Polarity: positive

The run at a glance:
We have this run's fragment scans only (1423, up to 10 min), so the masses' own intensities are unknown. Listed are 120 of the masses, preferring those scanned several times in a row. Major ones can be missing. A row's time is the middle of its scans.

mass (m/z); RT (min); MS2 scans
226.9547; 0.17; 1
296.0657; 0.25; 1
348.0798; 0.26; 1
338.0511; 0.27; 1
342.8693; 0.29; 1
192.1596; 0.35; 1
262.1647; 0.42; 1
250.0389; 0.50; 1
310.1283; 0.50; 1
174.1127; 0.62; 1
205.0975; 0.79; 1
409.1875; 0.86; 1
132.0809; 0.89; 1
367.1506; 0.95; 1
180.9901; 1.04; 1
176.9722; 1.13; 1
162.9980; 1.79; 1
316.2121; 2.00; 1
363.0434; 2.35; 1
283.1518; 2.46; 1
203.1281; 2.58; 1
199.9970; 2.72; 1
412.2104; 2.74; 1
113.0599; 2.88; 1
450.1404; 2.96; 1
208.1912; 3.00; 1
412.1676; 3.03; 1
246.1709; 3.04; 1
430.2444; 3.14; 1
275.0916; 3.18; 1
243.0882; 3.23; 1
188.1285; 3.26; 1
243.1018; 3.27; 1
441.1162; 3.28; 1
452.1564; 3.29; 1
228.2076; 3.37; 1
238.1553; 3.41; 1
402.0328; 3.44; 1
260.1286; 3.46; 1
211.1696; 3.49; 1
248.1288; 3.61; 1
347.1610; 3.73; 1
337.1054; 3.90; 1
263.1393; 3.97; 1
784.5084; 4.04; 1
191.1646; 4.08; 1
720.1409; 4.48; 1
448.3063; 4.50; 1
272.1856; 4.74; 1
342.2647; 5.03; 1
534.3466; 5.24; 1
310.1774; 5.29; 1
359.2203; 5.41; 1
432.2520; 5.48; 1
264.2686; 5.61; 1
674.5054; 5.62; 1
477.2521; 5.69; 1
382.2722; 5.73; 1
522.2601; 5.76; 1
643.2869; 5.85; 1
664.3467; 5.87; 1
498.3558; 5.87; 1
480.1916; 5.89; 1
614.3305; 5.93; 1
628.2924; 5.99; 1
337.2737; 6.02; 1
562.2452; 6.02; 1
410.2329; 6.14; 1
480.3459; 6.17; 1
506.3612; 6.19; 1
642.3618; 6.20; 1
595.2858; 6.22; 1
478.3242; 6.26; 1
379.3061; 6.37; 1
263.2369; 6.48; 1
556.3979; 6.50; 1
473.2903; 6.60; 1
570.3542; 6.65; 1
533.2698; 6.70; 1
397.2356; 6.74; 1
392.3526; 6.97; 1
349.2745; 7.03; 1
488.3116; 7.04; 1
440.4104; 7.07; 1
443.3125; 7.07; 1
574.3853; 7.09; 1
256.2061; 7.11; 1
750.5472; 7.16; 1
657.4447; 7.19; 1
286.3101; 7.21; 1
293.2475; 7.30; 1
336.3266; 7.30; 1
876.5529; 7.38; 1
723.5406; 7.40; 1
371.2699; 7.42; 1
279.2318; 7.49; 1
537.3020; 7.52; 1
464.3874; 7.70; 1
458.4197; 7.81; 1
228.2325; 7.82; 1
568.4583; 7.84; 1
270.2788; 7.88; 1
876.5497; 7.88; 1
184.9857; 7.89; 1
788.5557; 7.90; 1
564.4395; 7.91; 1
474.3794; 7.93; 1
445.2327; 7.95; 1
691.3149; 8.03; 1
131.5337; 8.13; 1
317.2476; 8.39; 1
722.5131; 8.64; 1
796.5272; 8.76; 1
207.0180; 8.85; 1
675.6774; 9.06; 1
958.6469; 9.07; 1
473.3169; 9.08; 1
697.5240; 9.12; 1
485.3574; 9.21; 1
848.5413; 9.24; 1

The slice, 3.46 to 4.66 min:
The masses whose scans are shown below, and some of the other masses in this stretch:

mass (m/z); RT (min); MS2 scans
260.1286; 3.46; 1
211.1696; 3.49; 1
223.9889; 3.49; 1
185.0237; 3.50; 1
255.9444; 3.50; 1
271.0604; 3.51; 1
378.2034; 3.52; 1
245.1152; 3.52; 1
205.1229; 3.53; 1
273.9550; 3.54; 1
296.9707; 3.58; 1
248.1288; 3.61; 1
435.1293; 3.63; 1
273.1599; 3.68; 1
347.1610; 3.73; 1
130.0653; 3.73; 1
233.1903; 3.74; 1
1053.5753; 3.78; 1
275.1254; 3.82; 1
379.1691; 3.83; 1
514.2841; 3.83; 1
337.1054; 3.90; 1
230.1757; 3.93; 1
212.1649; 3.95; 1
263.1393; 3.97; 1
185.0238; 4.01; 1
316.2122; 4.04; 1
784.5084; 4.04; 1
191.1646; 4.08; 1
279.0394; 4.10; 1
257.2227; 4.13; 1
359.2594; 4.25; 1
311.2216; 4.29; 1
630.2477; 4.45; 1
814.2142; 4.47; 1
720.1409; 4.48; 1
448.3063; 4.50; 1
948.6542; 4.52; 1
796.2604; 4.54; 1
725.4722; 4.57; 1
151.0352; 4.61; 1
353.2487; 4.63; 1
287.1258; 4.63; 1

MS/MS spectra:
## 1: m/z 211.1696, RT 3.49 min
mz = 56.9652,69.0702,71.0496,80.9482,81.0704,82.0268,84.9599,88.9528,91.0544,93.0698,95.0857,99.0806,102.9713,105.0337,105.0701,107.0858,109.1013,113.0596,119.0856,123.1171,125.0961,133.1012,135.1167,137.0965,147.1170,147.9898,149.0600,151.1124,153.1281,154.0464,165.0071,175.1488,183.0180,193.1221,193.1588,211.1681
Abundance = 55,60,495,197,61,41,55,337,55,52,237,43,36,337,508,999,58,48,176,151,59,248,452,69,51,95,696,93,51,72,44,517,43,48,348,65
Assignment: C13H23O2+; most likely C13H22O2 as [M+H]+. No structure assigned.
Peak formulas, by exact mass:
69.0702 C5H9+ loss of C8H14O2
71.0496 C4H7O+ loss of C9H16O
81.0704 C6H9+ loss of C7H14O2
91.0544 C7H7+
93.0698 C7H9+ loss of C6H14O2
95.0857 C7H11+ loss of C6H12O2
99.0806 C6H11O+ loss of C7H12O
105.0701 C8H9+
107.0858 C8H11+ loss of C5H12O2
109.1013 C8H13+ loss of C5H10O2
113.0596 C6H9O2+ loss of C7H14
123.1171 C9H15+ loss of C4H8O2
125.0961 C8H13O+ loss of C5H10O
133.1012 C10H13+
135.1167 C10H15+ loss of C3H8O2
137.0965 C9H13O+ loss of C4H10O
147.1170 C11H15+
151.1124 C10H15O+ loss of C3H8O
153.1281 C10H17O+ loss of C3H6O
175.1488 C13H19+ loss of 2 H2O
193.1588 C13H21O+ loss of H2O
211.1681 precursor
Ranked candidates for C13H22O2 [M+H]+:
7% C=C1CCC(O)C(C)(C)C1CCC(C)=O
6% CC(=O)CCC=C(C)CCC(=O)C(C)C (in silico)
4% 4-(4-hydroxy-2,6,6-trimethylcyclohexen-1-yl)butan-2-one, CC(=O)CCC1=C(C)CC(O)CC1(C)C
83% other

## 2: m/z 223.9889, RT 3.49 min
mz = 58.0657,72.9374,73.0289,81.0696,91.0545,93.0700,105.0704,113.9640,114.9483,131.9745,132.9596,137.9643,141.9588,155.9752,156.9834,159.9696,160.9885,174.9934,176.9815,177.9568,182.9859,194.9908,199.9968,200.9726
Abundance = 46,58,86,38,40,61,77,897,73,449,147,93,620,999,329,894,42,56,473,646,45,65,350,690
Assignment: Reads as inorganic or metal-containing ion.

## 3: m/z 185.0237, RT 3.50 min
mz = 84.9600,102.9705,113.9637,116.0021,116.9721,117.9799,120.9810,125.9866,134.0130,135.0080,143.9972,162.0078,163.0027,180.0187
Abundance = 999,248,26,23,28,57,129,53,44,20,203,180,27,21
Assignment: Reads as calcium adduct ion (CaC5H9N2O3+).

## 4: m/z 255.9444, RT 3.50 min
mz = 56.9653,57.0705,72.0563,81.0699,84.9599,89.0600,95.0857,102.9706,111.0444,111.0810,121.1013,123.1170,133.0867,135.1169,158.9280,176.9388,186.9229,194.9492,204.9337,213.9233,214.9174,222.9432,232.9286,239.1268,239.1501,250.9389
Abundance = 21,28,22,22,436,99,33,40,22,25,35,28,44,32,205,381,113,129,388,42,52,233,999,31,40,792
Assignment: Reads as inorganic or metal-containing ion.

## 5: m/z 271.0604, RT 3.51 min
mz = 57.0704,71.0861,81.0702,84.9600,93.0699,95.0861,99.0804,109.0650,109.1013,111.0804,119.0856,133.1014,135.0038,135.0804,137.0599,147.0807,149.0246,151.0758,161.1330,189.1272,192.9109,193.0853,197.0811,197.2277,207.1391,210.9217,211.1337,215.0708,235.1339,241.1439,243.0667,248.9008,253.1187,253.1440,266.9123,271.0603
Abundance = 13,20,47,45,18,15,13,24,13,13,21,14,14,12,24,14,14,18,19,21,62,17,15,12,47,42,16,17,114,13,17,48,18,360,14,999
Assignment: Ion formula probably C15H11O5+. This ion alone may not settle the call.

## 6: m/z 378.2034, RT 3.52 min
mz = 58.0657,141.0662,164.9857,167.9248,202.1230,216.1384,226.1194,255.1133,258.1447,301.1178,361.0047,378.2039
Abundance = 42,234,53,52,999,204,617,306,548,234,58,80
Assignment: Low-mass fragments fit 141.0662 C6H9N2O2+. Tentative formulas, best first: C19H28N3O5+ 0.23.

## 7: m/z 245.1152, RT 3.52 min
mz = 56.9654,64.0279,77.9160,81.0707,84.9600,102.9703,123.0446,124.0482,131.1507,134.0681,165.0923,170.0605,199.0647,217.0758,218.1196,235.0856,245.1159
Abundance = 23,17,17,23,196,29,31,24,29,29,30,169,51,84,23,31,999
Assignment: Low-mass fragments fit 123.0446 C7H7O2+, 81.0707 C6H9+.

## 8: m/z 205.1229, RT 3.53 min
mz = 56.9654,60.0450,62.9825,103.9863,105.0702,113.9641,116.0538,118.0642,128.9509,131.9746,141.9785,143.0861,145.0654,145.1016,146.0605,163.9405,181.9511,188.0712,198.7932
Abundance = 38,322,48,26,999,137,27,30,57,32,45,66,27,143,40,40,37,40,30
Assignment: Precursor loses C2H4O2 to 145.1016. Low-mass fragments fit 145.1016 C11H13+, 143.0861 C11H11+, 105.0702 C8H9+.

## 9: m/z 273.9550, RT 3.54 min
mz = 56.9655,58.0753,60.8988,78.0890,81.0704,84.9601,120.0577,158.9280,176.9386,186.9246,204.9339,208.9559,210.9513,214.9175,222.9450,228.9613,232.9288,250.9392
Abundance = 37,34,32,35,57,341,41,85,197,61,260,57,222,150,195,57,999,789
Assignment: Reads as inorganic or metal-containing ion.

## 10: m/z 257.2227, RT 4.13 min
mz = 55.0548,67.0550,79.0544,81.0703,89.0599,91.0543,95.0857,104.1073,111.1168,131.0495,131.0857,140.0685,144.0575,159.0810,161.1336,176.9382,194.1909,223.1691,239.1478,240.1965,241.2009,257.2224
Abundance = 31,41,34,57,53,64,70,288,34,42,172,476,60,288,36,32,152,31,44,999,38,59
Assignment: Ion formula probably C14H29N2O2+.
Peak formulas, by exact mass:
67.0550 C5H7+ loss of C9H22N2O2
81.0703 C6H9+ loss of C8H20N2O2
91.0543 C7H7+
95.0857 C7H11+ loss of C7H18N2O2
104.1073 C5H14NO+ loss of C9H15NO
131.0857 C10H11+
194.1909 C13H24N+ loss of CH5NO2
240.1965 C14H26NO2+ loss of NH3
257.2224 precursor

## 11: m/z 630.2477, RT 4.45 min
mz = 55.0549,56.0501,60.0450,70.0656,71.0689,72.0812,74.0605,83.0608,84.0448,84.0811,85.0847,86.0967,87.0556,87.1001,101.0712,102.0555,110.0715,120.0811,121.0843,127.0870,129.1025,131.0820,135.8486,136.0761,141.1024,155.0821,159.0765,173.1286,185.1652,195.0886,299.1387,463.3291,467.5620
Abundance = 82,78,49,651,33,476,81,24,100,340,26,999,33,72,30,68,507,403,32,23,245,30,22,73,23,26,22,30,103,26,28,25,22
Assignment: Low-mass fragments fit 136.0761 C8H10NO+, 129.1025 C6H13N2O+, 120.0811 C8H10N+, 110.0715 C5H8N3+, 102.0555 C4H8NO2+, 86.0967 C5H12N+, 84.0811 C5H10N+, 84.0448 C4H6NO+, 74.0605 C3H8NO+, 72.0812 C4H10N+, 70.0656 C4H8N+, 56.0501 C3H6N+, 55.0549 C4H7+. Commonly read as 120.0811 (phenylalanine immonium), 110.0715 (histidine immonium), 86.0967 (leucine or isoleucine immonium), though other structures fit. Tentative formulas, best first: C22H40N5O16+ 0.26.

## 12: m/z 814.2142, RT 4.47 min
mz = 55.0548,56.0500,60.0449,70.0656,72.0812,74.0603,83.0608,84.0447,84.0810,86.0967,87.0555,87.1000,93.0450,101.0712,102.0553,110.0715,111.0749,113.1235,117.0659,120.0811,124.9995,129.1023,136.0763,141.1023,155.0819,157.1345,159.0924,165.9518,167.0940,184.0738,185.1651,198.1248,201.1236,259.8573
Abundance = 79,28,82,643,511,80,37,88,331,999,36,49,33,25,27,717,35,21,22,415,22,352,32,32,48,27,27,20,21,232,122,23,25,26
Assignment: Low-mass fragments fit 129.1023 C6H13N2O+, 120.0811 C8H10N+, 110.0715 C5H8N3+, 86.0967 C5H12N+, 84.0810 C5H10N+, 84.0447 C4H6NO+, 74.0603 C3H8NO+, 72.0812 C4H10N+, 70.0656 C4H8N+, 60.0449 C2H6NO+, 55.0548 C4H7+. Commonly read as 120.0811 (phenylalanine immonium), 110.0715 (histidine immonium), 84.0810 (lysine or pipecolate immonium), though other structures fit.

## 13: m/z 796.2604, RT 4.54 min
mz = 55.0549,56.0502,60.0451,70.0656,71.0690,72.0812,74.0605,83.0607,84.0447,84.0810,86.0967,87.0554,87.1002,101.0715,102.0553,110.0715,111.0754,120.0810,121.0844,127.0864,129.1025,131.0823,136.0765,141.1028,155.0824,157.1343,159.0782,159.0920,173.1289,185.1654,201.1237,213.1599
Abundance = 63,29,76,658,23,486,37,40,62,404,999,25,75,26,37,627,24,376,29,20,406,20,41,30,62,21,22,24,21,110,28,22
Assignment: Low-mass fragments fit 129.1025 C6H13N2O+, 120.0810 C8H10N+, 110.0715 C5H8N3+, 86.0967 C5H12N+, 84.0810 C5H10N+, 84.0447 C4H6NO+, 72.0812 C4H10N+, 70.0656 C4H8N+, 60.0451 C2H6NO+, 55.0549 C4H7+. Commonly read as 120.0810 (phenylalanine immonium), 110.0715 (histidine immonium), 86.0967 (leucine or isoleucine immonium), though other structures fit.

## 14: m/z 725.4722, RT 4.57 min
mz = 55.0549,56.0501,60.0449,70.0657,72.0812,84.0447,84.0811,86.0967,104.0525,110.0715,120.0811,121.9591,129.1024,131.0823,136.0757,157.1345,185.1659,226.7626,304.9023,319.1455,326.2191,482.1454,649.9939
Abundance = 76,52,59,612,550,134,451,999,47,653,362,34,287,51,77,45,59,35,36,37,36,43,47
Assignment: Low-mass fragments fit 129.1024 C6H13N2O+, 120.0811 C8H10N+, 110.0715 C5H8N3+, 86.0967 C5H12N+, 84.0811 C5H10N+, 84.0447 C4H6NO+, 72.0812 C4H10N+, 70.0657 C4H8N+, 60.0449 C2H6NO+, 56.0501 C3H6N+, 55.0549 C4H7+. Commonly read as 120.0811 (phenylalanine immonium), 110.0715 (histidine immonium), 86.0967 (leucine or isoleucine immonium), though other structures fit.

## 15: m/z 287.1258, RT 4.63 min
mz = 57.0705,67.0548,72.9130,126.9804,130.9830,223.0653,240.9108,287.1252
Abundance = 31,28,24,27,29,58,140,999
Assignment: Low-mass fragments fit 67.0548 C5H7+, 57.0705 C4H9+.

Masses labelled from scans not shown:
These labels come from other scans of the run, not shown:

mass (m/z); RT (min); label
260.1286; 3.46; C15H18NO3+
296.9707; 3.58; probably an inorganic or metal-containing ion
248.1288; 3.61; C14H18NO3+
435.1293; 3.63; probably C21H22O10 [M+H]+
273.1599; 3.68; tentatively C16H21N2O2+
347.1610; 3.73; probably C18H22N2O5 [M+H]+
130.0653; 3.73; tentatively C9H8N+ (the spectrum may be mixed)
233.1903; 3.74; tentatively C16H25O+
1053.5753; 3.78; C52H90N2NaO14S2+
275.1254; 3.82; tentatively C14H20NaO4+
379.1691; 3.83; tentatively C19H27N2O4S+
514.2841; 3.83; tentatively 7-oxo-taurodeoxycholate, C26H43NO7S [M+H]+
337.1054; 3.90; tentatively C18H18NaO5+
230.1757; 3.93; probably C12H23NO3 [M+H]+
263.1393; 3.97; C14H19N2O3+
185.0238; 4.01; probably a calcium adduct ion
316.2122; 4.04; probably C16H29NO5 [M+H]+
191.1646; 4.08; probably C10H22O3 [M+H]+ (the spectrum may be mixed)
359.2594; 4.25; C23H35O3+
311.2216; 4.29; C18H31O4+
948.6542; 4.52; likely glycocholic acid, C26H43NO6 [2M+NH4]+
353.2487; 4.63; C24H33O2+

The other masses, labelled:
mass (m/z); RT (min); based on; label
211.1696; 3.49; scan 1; probably C13H22O2 [M+H]+
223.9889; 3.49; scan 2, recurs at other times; probably an inorganic or metal-containing ion (perhaps background, or a peak's tail)
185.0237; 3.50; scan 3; probably a calcium adduct ion
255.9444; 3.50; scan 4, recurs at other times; probably an inorganic or metal-containing ion (perhaps background, or a peak's tail)
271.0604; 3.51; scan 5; tentatively C15H11O5+
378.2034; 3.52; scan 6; no label
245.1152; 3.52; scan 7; no label
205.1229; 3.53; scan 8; no label
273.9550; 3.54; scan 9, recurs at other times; probably an inorganic or metal-containing ion (perhaps background, or a peak's tail)
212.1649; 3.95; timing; probably [M+H-H2O]+ of the molecule that gives 230.1757 (C12H23NO3)
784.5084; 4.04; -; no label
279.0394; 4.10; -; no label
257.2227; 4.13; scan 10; tentatively C14H29N2O2+
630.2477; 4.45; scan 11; no label
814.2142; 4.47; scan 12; no label
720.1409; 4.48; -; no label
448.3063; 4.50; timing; probably [M+H-H2O]+ of the molecule that gives 948.6542 (likely glycocholic acid)
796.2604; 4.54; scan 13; no label
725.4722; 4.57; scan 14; no label
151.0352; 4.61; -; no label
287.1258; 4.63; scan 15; no label

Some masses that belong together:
- At 3.93 min, 2 masses probably come from one molecule, C12H23NO3: 230.1757 [M+H]+ and 212.1649 [M+H-H2O]+.
- At 4.52 min, 2 masses probably come from one molecule, likely glycocholic acid (C26H43NO6): 948.6542 [2M+NH4]+ and 448.3063 [M+H-H2O]+.